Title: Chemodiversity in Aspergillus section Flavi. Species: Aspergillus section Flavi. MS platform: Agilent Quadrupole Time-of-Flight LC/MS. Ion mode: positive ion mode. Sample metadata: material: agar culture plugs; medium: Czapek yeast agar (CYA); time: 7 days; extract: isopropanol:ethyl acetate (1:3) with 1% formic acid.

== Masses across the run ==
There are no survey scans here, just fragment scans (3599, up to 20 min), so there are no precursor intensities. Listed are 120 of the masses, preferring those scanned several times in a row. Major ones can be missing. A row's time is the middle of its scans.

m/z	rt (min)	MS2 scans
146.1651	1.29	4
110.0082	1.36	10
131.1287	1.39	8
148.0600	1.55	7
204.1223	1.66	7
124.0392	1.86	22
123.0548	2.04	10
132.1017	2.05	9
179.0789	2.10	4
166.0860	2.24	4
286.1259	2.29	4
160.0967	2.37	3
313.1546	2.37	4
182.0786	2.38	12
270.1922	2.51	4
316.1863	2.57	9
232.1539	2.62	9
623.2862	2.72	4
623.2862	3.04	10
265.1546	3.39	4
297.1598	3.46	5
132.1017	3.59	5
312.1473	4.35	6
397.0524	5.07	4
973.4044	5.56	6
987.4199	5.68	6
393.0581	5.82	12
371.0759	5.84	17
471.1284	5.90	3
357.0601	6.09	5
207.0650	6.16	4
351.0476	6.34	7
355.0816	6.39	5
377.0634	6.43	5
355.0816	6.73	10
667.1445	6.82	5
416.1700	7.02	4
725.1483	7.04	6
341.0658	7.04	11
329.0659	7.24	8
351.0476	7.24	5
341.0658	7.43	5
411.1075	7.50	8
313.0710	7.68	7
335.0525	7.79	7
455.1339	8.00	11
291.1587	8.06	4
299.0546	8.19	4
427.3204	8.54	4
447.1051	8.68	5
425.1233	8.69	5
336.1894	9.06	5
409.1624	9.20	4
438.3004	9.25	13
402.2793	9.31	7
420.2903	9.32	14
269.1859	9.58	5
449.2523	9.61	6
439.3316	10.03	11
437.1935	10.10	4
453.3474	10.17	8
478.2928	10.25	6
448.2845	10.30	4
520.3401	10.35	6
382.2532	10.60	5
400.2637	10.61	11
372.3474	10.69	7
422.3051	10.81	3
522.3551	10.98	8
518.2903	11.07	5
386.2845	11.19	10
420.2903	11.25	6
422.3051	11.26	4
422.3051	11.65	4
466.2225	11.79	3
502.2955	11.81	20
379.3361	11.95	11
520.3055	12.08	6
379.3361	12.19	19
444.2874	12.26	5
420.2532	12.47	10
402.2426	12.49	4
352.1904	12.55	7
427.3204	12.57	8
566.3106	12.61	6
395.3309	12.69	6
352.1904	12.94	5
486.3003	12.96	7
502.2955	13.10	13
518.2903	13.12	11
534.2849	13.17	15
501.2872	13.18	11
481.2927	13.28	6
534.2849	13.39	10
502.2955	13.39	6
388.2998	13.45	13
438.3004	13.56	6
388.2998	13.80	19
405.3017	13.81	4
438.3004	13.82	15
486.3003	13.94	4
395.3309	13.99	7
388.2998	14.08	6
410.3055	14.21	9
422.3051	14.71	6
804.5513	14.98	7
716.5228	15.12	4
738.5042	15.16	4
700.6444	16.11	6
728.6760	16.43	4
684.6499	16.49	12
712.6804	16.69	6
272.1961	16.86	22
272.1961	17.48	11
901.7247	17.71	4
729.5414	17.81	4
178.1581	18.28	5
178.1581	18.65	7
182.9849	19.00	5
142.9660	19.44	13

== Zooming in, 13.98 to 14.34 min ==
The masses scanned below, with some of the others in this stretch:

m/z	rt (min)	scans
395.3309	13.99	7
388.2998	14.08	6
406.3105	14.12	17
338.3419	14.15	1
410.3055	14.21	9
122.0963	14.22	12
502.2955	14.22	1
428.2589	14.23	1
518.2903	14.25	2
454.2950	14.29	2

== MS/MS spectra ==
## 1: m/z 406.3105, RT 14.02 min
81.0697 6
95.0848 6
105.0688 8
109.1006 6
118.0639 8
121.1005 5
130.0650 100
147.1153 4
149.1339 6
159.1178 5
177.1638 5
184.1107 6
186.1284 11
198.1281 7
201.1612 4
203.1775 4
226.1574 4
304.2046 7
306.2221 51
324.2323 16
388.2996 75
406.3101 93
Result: Ion C28H40NO+, likely [M+H]+ of C28H39NO; structure open.
Peak assignments: m/z 81.0697 C6H9+; m/z 95.0848 C7H11+; m/z 105.0688 C8H9+; m/z 109.1006 C8H13+; m/z 118.0639 C8H8N+; m/z 121.1005 C9H13+; m/z 130.0650 C9H8N+; m/z 177.1638 C13H21+; m/z 198.1281 C14H16N+; m/z 304.2046 C22H26N+; m/z 306.2221 C22H28N+; m/z 324.2323 C22H30NO+; m/z 388.2996 C28H38N+; m/z 406.3101 precursor
Ranked candidates for C28H39NO [M+H]+: Nominine, C=C1CCC2(C)C(C)CCC(O)C2(CCC=C(C)C)C1Cc1c[nH]c2ccccc12, p=7%; Aflavinine, CC(C)C1=C(c2c[nH]c3ccccc23)C2C(C)CCC3(C)C(C)CCC(O)C23CC1, p=3%; not listed, p=90%

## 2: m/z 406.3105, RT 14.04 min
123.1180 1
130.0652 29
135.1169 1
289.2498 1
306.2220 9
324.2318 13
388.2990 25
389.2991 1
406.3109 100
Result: Ion C28H40NO+, likely [M+H]+ of C28H39NO; structure open.
Peak assignments: m/z 130.0652 C9H8N+; m/z 306.2220 C22H28N+; m/z 324.2318 C22H30NO+; m/z 388.2990 C28H38N+; m/z 406.3109 precursor
Ranked candidates for C28H39NO [M+H]+: Nominine, C=C1CCC2(C)C(C)CCC(O)C2(CCC=C(C)C)C1Cc1c[nH]c2ccccc12, p=15%; CC(C)=CC1CC23C(CCC(C)C2(C)CCC(C)C3Cc2c[nH]c3ccccc23)O1 (in silico), p=4%; CC(C)=CCCC1(C)C2=C(CCC1O)C(C)(Cc1c[nH]c3ccccc13)C(C)CC2, p=4%; not listed, p=77%

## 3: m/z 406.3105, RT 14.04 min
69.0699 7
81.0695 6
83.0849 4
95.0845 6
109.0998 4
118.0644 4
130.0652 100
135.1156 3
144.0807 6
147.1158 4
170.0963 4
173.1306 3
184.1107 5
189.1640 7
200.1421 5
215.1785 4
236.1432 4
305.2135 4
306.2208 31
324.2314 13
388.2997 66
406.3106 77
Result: Ion C28H40NO+, likely [M+H]+ of C28H39NO; structure open.
Peak assignments: m/z 69.0699 C5H9+; m/z 81.0695 C6H9+; m/z 95.0845 C7H11+; m/z 118.0644 C8H8N+; m/z 130.0652 C9H8N+; m/z 144.0807 C10H10N+; m/z 170.0963 C12H12N+; m/z 184.1107 C13H14N+; m/z 189.1640 C14H21+; m/z 200.1421 C14H18N+; m/z 215.1785 C16H23+; m/z 236.1432 C17H18N+; m/z 306.2208 C22H28N+; m/z 324.2314 C22H30NO+; m/z 388.2997 C28H38N+; m/z 406.3106 precursor
Ranked candidates for C28H39NO [M+H]+: Nominine, C=C1CCC2(C)C(C)CCC(O)C2(CCC=C(C)C)C1Cc1c[nH]c2ccccc12, p=7%; Aflavinine, CC(C)C1=C(c2c[nH]c3ccccc23)C2C(C)CCC3(C)C(C)CCC(O)C23CC1, p=3%; not listed, p=90%

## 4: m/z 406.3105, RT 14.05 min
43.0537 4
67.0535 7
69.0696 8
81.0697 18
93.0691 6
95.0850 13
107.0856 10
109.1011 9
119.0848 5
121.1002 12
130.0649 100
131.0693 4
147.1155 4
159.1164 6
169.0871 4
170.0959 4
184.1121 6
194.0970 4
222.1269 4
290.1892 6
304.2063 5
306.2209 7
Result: Ion C28H40NO+, likely [M+H]+ of C28H39NO; structure open.
Peak assignments: m/z 43.0537 C3H7+; m/z 67.0535 C5H7+; m/z 69.0696 C5H9+; m/z 81.0697 C6H9+; m/z 93.0691 C7H9+; m/z 95.0850 C7H11+; m/z 107.0856 C8H11+; m/z 109.1011 C8H13+; m/z 119.0848 C9H11+; m/z 121.1002 C9H13+; m/z 130.0649 C9H8N+; m/z 159.1164 C12H15+; m/z 170.0959 C12H12N+; m/z 184.1121 C13H14N+; m/z 194.0970 C14H12N+; m/z 222.1269 C16H16N+; m/z 290.1892 C21H24N+; m/z 304.2063 C22H26N+; m/z 306.2209 C22H28N+

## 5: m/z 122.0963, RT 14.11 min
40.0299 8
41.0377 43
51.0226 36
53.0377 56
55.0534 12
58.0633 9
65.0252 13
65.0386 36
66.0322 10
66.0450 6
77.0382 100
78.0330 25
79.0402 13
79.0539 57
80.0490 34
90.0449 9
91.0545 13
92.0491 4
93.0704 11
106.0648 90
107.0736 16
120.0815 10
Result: Ion formula C8H12N+; adduct and structure open. Likely class: Pyridines and derivatives.
Peak assignments: m/z 41.0377 C3H5+; m/z 51.0226 C4H3+; m/z 53.0377 C4H5+; m/z 55.0534 C4H7+; m/z 65.0252 C4H3N+•; m/z 65.0386 C5H5+; m/z 77.0382 C6H5+; m/z 78.0330 C5H4N+; m/z 79.0539 C6H7+; m/z 80.0490 C5H6N+; m/z 91.0545 C7H7+; m/z 92.0491 C6H6N+; m/z 93.0704 C7H9+; m/z 106.0648 C7H8N+; m/z 107.0736 C7H9N+•

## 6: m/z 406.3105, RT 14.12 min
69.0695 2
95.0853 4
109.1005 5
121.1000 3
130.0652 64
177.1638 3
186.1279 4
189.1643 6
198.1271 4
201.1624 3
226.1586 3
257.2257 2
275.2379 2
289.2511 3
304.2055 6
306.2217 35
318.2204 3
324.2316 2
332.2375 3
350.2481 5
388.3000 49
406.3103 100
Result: Ion C28H40NO+, likely [M+H]+ of C28H39NO; structure open.
Peak assignments: m/z 95.0853 C7H11+; m/z 109.1005 C8H13+; m/z 121.1000 C9H13+; m/z 130.0652 C9H8N+; m/z 177.1638 C13H21+; m/z 186.1279 C13H16N+; m/z 189.1643 C14H21+; m/z 198.1271 C14H16N+; m/z 201.1624 C15H21+; m/z 226.1586 C16H20N+; m/z 289.2511 C20H33O+; m/z 304.2055 C22H26N+; m/z 306.2217 C22H28N+; m/z 318.2204 C23H28N+; m/z 332.2375 C24H30N+; m/z 350.2481 C24H32NO+; m/z 388.3000 C28H38N+; m/z 406.3103 precursor
Ranked candidates for C28H39NO [M+H]+: Nominine, C=C1CCC2(C)C(C)CCC(O)C2(CCC=C(C)C)C1Cc1c[nH]c2ccccc12, p=7%; Aflavinine, CC(C)C1=C(c2c[nH]c3ccccc23)C2C(C)CCC3(C)C(C)CCC(O)C23CC1, p=3%; not listed, p=90%

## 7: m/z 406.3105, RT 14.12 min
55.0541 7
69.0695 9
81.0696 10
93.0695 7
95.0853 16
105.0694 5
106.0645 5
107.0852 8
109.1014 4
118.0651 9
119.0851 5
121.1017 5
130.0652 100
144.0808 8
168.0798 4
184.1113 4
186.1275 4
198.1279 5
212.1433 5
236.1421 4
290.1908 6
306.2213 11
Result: Ion C28H40NO+, likely [M+H]+ of C28H39NO; structure open.
Peak assignments: m/z 55.0541 C4H7+; m/z 69.0695 C5H9+; m/z 81.0696 C6H9+; m/z 93.0695 C7H9+; m/z 95.0853 C7H11+; m/z 105.0694 C8H9+; m/z 106.0645 C7H8N+; m/z 107.0852 C8H11+; m/z 109.1014 C8H13+; m/z 118.0651 C8H8N+; m/z 119.0851 C9H11+; m/z 121.1017 C9H13+; m/z 130.0652 C9H8N+; m/z 144.0808 C10H10N+; m/z 186.1275 C13H16N+; m/z 198.1279 C14H16N+; m/z 212.1433 C15H18N+; m/z 236.1421 C17H18N+; m/z 290.1908 C21H24N+; m/z 306.2213 C22H28N+

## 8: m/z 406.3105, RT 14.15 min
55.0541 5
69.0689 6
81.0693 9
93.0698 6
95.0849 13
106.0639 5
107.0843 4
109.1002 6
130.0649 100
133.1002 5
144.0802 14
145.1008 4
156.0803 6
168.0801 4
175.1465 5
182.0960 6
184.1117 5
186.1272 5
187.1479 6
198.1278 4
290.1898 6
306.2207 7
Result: Ion C28H40NO+, likely [M+H]+ of C28H39NO; structure open.
Peak assignments: m/z 55.0541 C4H7+; m/z 69.0689 C5H9+; m/z 81.0693 C6H9+; m/z 93.0698 C7H9+; m/z 95.0849 C7H11+; m/z 106.0639 C7H8N+; m/z 109.1002 C8H13+; m/z 130.0649 C9H8N+; m/z 133.1002 C10H13+; m/z 144.0802 C10H10N+; m/z 156.0803 C11H10N+; m/z 168.0801 C12H10N+; m/z 182.0960 C13H12N+; m/z 184.1117 C13H14N+; m/z 186.1272 C13H16N+; m/z 187.1479 C14H19+; m/z 290.1898 C21H24N+; m/z 306.2207 C22H28N+

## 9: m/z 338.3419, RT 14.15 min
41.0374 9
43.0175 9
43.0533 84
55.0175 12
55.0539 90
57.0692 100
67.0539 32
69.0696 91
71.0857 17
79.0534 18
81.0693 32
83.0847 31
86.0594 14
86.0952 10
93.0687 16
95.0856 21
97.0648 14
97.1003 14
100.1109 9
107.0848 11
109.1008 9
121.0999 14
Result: A weak lead: FA 22:1 amide, C22H43NO, [M+H]+.
Peak assignments: m/z 43.0175 C2H3O+; m/z 43.0533 C3H7+; m/z 55.0175 C3H3O+; m/z 55.0539 C4H7+; m/z 57.0692 C4H9+; m/z 67.0539 C5H7+; m/z 69.0696 C5H9+; m/z 71.0857 C5H11+; m/z 79.0534 C6H7+; m/z 81.0693 C6H9+; m/z 83.0847 C6H11+; m/z 86.0594 C4H8NO+; m/z 95.0856 C7H11+; m/z 97.0648 C6H9O+; m/z 97.1003 C7H13+; m/z 107.0848 C8H11+; m/z 109.1008 C8H13+

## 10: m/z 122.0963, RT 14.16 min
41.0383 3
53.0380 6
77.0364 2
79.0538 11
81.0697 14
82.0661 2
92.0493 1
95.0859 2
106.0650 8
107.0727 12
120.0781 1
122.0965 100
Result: Ion formula C8H12N+; adduct and structure open. Likely class: Pyridines and derivatives.
Peak assignments: m/z 41.0383 C3H5+; m/z 53.0380 C4H5+; m/z 79.0538 C6H7+; m/z 81.0697 C6H9+; m/z 92.0493 C6H6N+; m/z 95.0859 C7H11+; m/z 106.0650 C7H8N+; m/z 107.0727 C7H9N+•; m/z 122.0965 precursor

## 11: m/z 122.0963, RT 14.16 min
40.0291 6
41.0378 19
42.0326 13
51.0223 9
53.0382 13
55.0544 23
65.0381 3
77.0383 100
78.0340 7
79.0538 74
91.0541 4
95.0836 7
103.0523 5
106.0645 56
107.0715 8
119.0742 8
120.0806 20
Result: Ion C8H12N+, likely [M+H]+ of C8H11N; structure open. Likely class: Pyridines and derivatives.
Peak assignments: m/z 41.0378 C3H5+; m/z 51.0223 C4H3+; m/z 53.0382 C4H5+; m/z 55.0544 C4H7+; m/z 77.0383 C6H5+; m/z 78.0340 C5H4N+; m/z 79.0538 C6H7+; m/z 106.0645 C7H8N+
Ranked candidates for C8H11N [M+H]+: 2,4,6-Trimethylpyridine, Cc1cc(C)nc(C)c1, p=28%; 2,3,6-trimethylpyridine, Cc1ccc(C)c(C)n1, p=6%; 2,3,5-Trimethylpyridine, Cc1cnc(C)c(C)c1, p=4%; not listed, p=62%

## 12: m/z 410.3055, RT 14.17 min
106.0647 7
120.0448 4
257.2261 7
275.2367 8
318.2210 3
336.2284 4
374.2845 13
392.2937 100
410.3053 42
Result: Ion formula C27H40NO2+; adduct and structure open.
Peak assignments: m/z 106.0647 C7H8N+; m/z 257.2261 C19H29+; m/z 275.2367 C19H31O+; m/z 374.2845 C27H36N+; m/z 392.2937 C27H38NO+; m/z 410.3053 precursor

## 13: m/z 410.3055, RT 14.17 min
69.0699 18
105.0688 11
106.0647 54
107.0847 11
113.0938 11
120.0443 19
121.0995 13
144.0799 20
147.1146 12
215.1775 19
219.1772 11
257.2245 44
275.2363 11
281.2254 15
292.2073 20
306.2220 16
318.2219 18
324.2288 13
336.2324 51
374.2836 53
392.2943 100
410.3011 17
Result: Ion formula C27H40NO2+; adduct and structure open.
Peak assignments: m/z 69.0699 C5H9+; m/z 105.0688 C8H9+; m/z 106.0647 C7H8N+; m/z 107.0847 C8H11+; m/z 120.0443 C7H6NO+; m/z 144.0799 C10H10N+; m/z 275.2363 C19H31O+; m/z 281.2254 C21H29+; m/z 306.2220 C22H28N+; m/z 336.2324 C23H30NO+; m/z 374.2836 C27H36N+; m/z 392.2943 C27H38NO+; m/z 410.3011 precursor

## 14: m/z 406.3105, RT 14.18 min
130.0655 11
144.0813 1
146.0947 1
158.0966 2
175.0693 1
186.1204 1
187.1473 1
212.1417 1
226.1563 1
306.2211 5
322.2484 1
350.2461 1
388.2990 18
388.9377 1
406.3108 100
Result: Ion C28H40NO+, likely [M+H]+ of C28H39NO; structure open.
Peak assignments: m/z 130.0655 C9H8N+; m/z 144.0813 C10H10N+; m/z 158.0966 C11H12N+; m/z 187.1473 C14H19+; m/z 306.2211 C22H28N+; m/z 350.2461 C24H32NO+; m/z 388.2990 C28H38N+; m/z 406.3108 precursor
Ranked candidates for C28H39NO [M+H]+: Nominine, C=C1CCC2(C)C(C)CCC(O)C2(CCC=C(C)C)C1Cc1c[nH]c2ccccc12, p=15%; CC(C)=CC1CC23C(CCC(C)C2(C)CCC(C)C3Cc2c[nH]c3ccccc23)O1 (in silico), p=4%; CC(C)=CCCC1(C)C2=C(CCC1O)C(C)(Cc1c[nH]c3ccccc13)C(C)CC2, p=4%; not listed, p=77%

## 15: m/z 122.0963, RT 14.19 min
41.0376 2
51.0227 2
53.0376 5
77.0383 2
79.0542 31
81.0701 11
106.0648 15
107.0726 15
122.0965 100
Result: Ion formula C8H12N+; adduct and structure open. Likely class: Pyridines and derivatives.
Peak assignments: m/z 41.0376 C3H5+; m/z 51.0227 C4H3+; m/z 53.0376 C4H5+; m/z 77.0383 C6H5+; m/z 79.0542 C6H7+; m/z 81.0701 C6H9+; m/z 106.0648 C7H8N+; m/z 107.0726 C7H9N+•; m/z 122.0965 precursor

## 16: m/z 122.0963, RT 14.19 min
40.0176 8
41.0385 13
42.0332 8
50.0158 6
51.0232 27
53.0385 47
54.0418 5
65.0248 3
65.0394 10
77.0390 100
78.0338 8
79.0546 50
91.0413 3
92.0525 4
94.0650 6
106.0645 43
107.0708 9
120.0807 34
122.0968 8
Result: Ion C8H12N+, likely [M+H]+ of C8H11N; structure open. Likely class: Pyridines and derivatives.
Peak assignments: m/z 40.0176 C2H2N+; m/z 41.0385 C3H5+; m/z 42.0332 C2H4N+; m/z 51.0232 C4H3+; m/z 53.0385 C4H5+; m/z 65.0394 C5H5+; m/z 77.0390 C6H5+; m/z 78.0338 C5H4N+; m/z 79.0546 C6H7+; m/z 94.0650 C6H8N+; m/z 106.0645 C7H8N+; m/z 122.0968 precursor
Ranked candidates for C8H11N [M+H]+: 2,4,6-Trimethylpyridine, Cc1cc(C)nc(C)c1, p=28%; 2,3,6-trimethylpyridine, Cc1ccc(C)c(C)n1, p=6%; 2,3,5-Trimethylpyridine, Cc1cnc(C)c(C)c1, p=4%; not listed, p=62%

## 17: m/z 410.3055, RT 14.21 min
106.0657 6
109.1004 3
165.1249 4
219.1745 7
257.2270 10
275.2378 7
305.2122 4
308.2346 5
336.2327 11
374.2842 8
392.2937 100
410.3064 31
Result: Ion C27H40NO2+, likely [M+H]+ of C27H39NO2; structure open.
Peak assignments: m/z 106.0657 C7H8N+; m/z 219.1745 C15H23O+; m/z 336.2327 C23H30NO+; m/z 374.2842 C27H36N+; m/z 392.2937 C27H38NO+; m/z 410.3064 precursor

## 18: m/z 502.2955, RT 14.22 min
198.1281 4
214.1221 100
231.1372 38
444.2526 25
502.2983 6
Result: Best ion formula, uncertain: C32H40NO4+.
Peak assignments: m/z 214.1221 C14H16NO+; m/z 231.1372 C15H19O2+; m/z 444.2526 C29H34NO3+; m/z 502.2983 precursor

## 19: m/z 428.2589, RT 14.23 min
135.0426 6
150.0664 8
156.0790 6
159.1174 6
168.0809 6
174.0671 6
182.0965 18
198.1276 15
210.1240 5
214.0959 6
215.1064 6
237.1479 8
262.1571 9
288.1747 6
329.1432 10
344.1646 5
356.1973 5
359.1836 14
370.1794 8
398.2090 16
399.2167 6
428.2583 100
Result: Low-mass fragments fit 168.0809 C12H10N+.

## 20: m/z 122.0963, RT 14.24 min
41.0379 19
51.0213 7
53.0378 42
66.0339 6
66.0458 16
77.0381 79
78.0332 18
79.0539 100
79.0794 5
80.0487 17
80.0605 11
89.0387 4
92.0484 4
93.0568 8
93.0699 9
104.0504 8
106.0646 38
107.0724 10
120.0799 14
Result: Ion C8H12N+, likely [M+H]+ of C8H11N; structure open. Likely class: Pyridines and derivatives.
Peak assignments: m/z 41.0379 C3H5+; m/z 53.0378 C4H5+; m/z 66.0339 C4H4N+; m/z 77.0381 C6H5+; m/z 78.0332 C5H4N+; m/z 79.0539 C6H7+; m/z 80.0487 C5H6N+; m/z 92.0484 C6H6N+; m/z 93.0699 C7H9+; m/z 106.0646 C7H8N+; m/z 107.0724 C7H9N+•
Ranked candidates for C8H11N [M+H]+: 2,4,6-Trimethylpyridine, Cc1cc(C)nc(C)c1, p=28%; 2,3,6-trimethylpyridine, Cc1ccc(C)c(C)n1, p=6%; 2,3,5-Trimethylpyridine, Cc1cnc(C)c(C)c1, p=4%; not listed, p=62%

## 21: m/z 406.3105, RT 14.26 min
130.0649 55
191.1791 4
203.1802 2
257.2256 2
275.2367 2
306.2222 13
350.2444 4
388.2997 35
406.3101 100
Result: Ion C28H40NO+, likely [M+H]+ of C28H39NO; structure open.
Peak assignments: m/z 130.0649 C9H8N+; m/z 191.1791 C14H23+; m/z 306.2222 C22H28N+; m/z 388.2997 C28H38N+; m/z 406.3101 precursor
Ranked candidates for C28H39NO [M+H]+: Nominine, C=C1CCC2(C)C(C)CCC(O)C2(CCC=C(C)C)C1Cc1c[nH]c2ccccc12, p=15%; CC(C)=CC1CC23C(CCC(C)C2(C)CCC(C)C3Cc2c[nH]c3ccccc23)O1 (in silico), p=4%; CC(C)=CCCC1(C)C2=C(CCC1O)C(C)(Cc1c[nH]c3ccccc13)C(C)CC2, p=4%; not listed, p=77%

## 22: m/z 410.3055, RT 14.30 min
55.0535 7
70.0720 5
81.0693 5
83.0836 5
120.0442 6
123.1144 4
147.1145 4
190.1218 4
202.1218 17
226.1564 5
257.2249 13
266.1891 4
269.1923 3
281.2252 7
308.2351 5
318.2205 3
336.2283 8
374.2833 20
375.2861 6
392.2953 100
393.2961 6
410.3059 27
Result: Ion formula C27H40NO2+; adduct and structure open.
Peak assignments: m/z 55.0535 C4H7+; m/z 81.0693 C6H9+; m/z 120.0442 C7H6NO+; m/z 190.1218 C12H16NO+; m/z 202.1218 C13H16NO+; m/z 257.2249 C19H29+; m/z 266.1891 C19H24N+; m/z 281.2252 C21H29+; m/z 374.2833 C27H36N+; m/z 392.2953 C27H38NO+; m/z 410.3059 precursor

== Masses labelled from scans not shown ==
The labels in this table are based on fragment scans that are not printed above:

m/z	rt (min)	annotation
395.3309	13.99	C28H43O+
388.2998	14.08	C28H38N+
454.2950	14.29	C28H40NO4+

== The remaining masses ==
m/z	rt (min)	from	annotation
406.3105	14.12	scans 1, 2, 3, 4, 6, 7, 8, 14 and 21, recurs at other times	probably C28H39NO [M+H]+ (perhaps background, or a peak's tail)
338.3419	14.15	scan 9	tentatively FA 22:1 amide, C22H43NO [M+H]+, usually a lab contaminant
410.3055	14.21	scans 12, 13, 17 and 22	probably C27H39NO2 [M+H]+
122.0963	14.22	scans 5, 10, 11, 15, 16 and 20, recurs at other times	probably C8H11N [M+H]+ (perhaps background, or a peak's tail)
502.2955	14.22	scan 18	tentatively C32H40NO4+
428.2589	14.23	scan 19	not assigned
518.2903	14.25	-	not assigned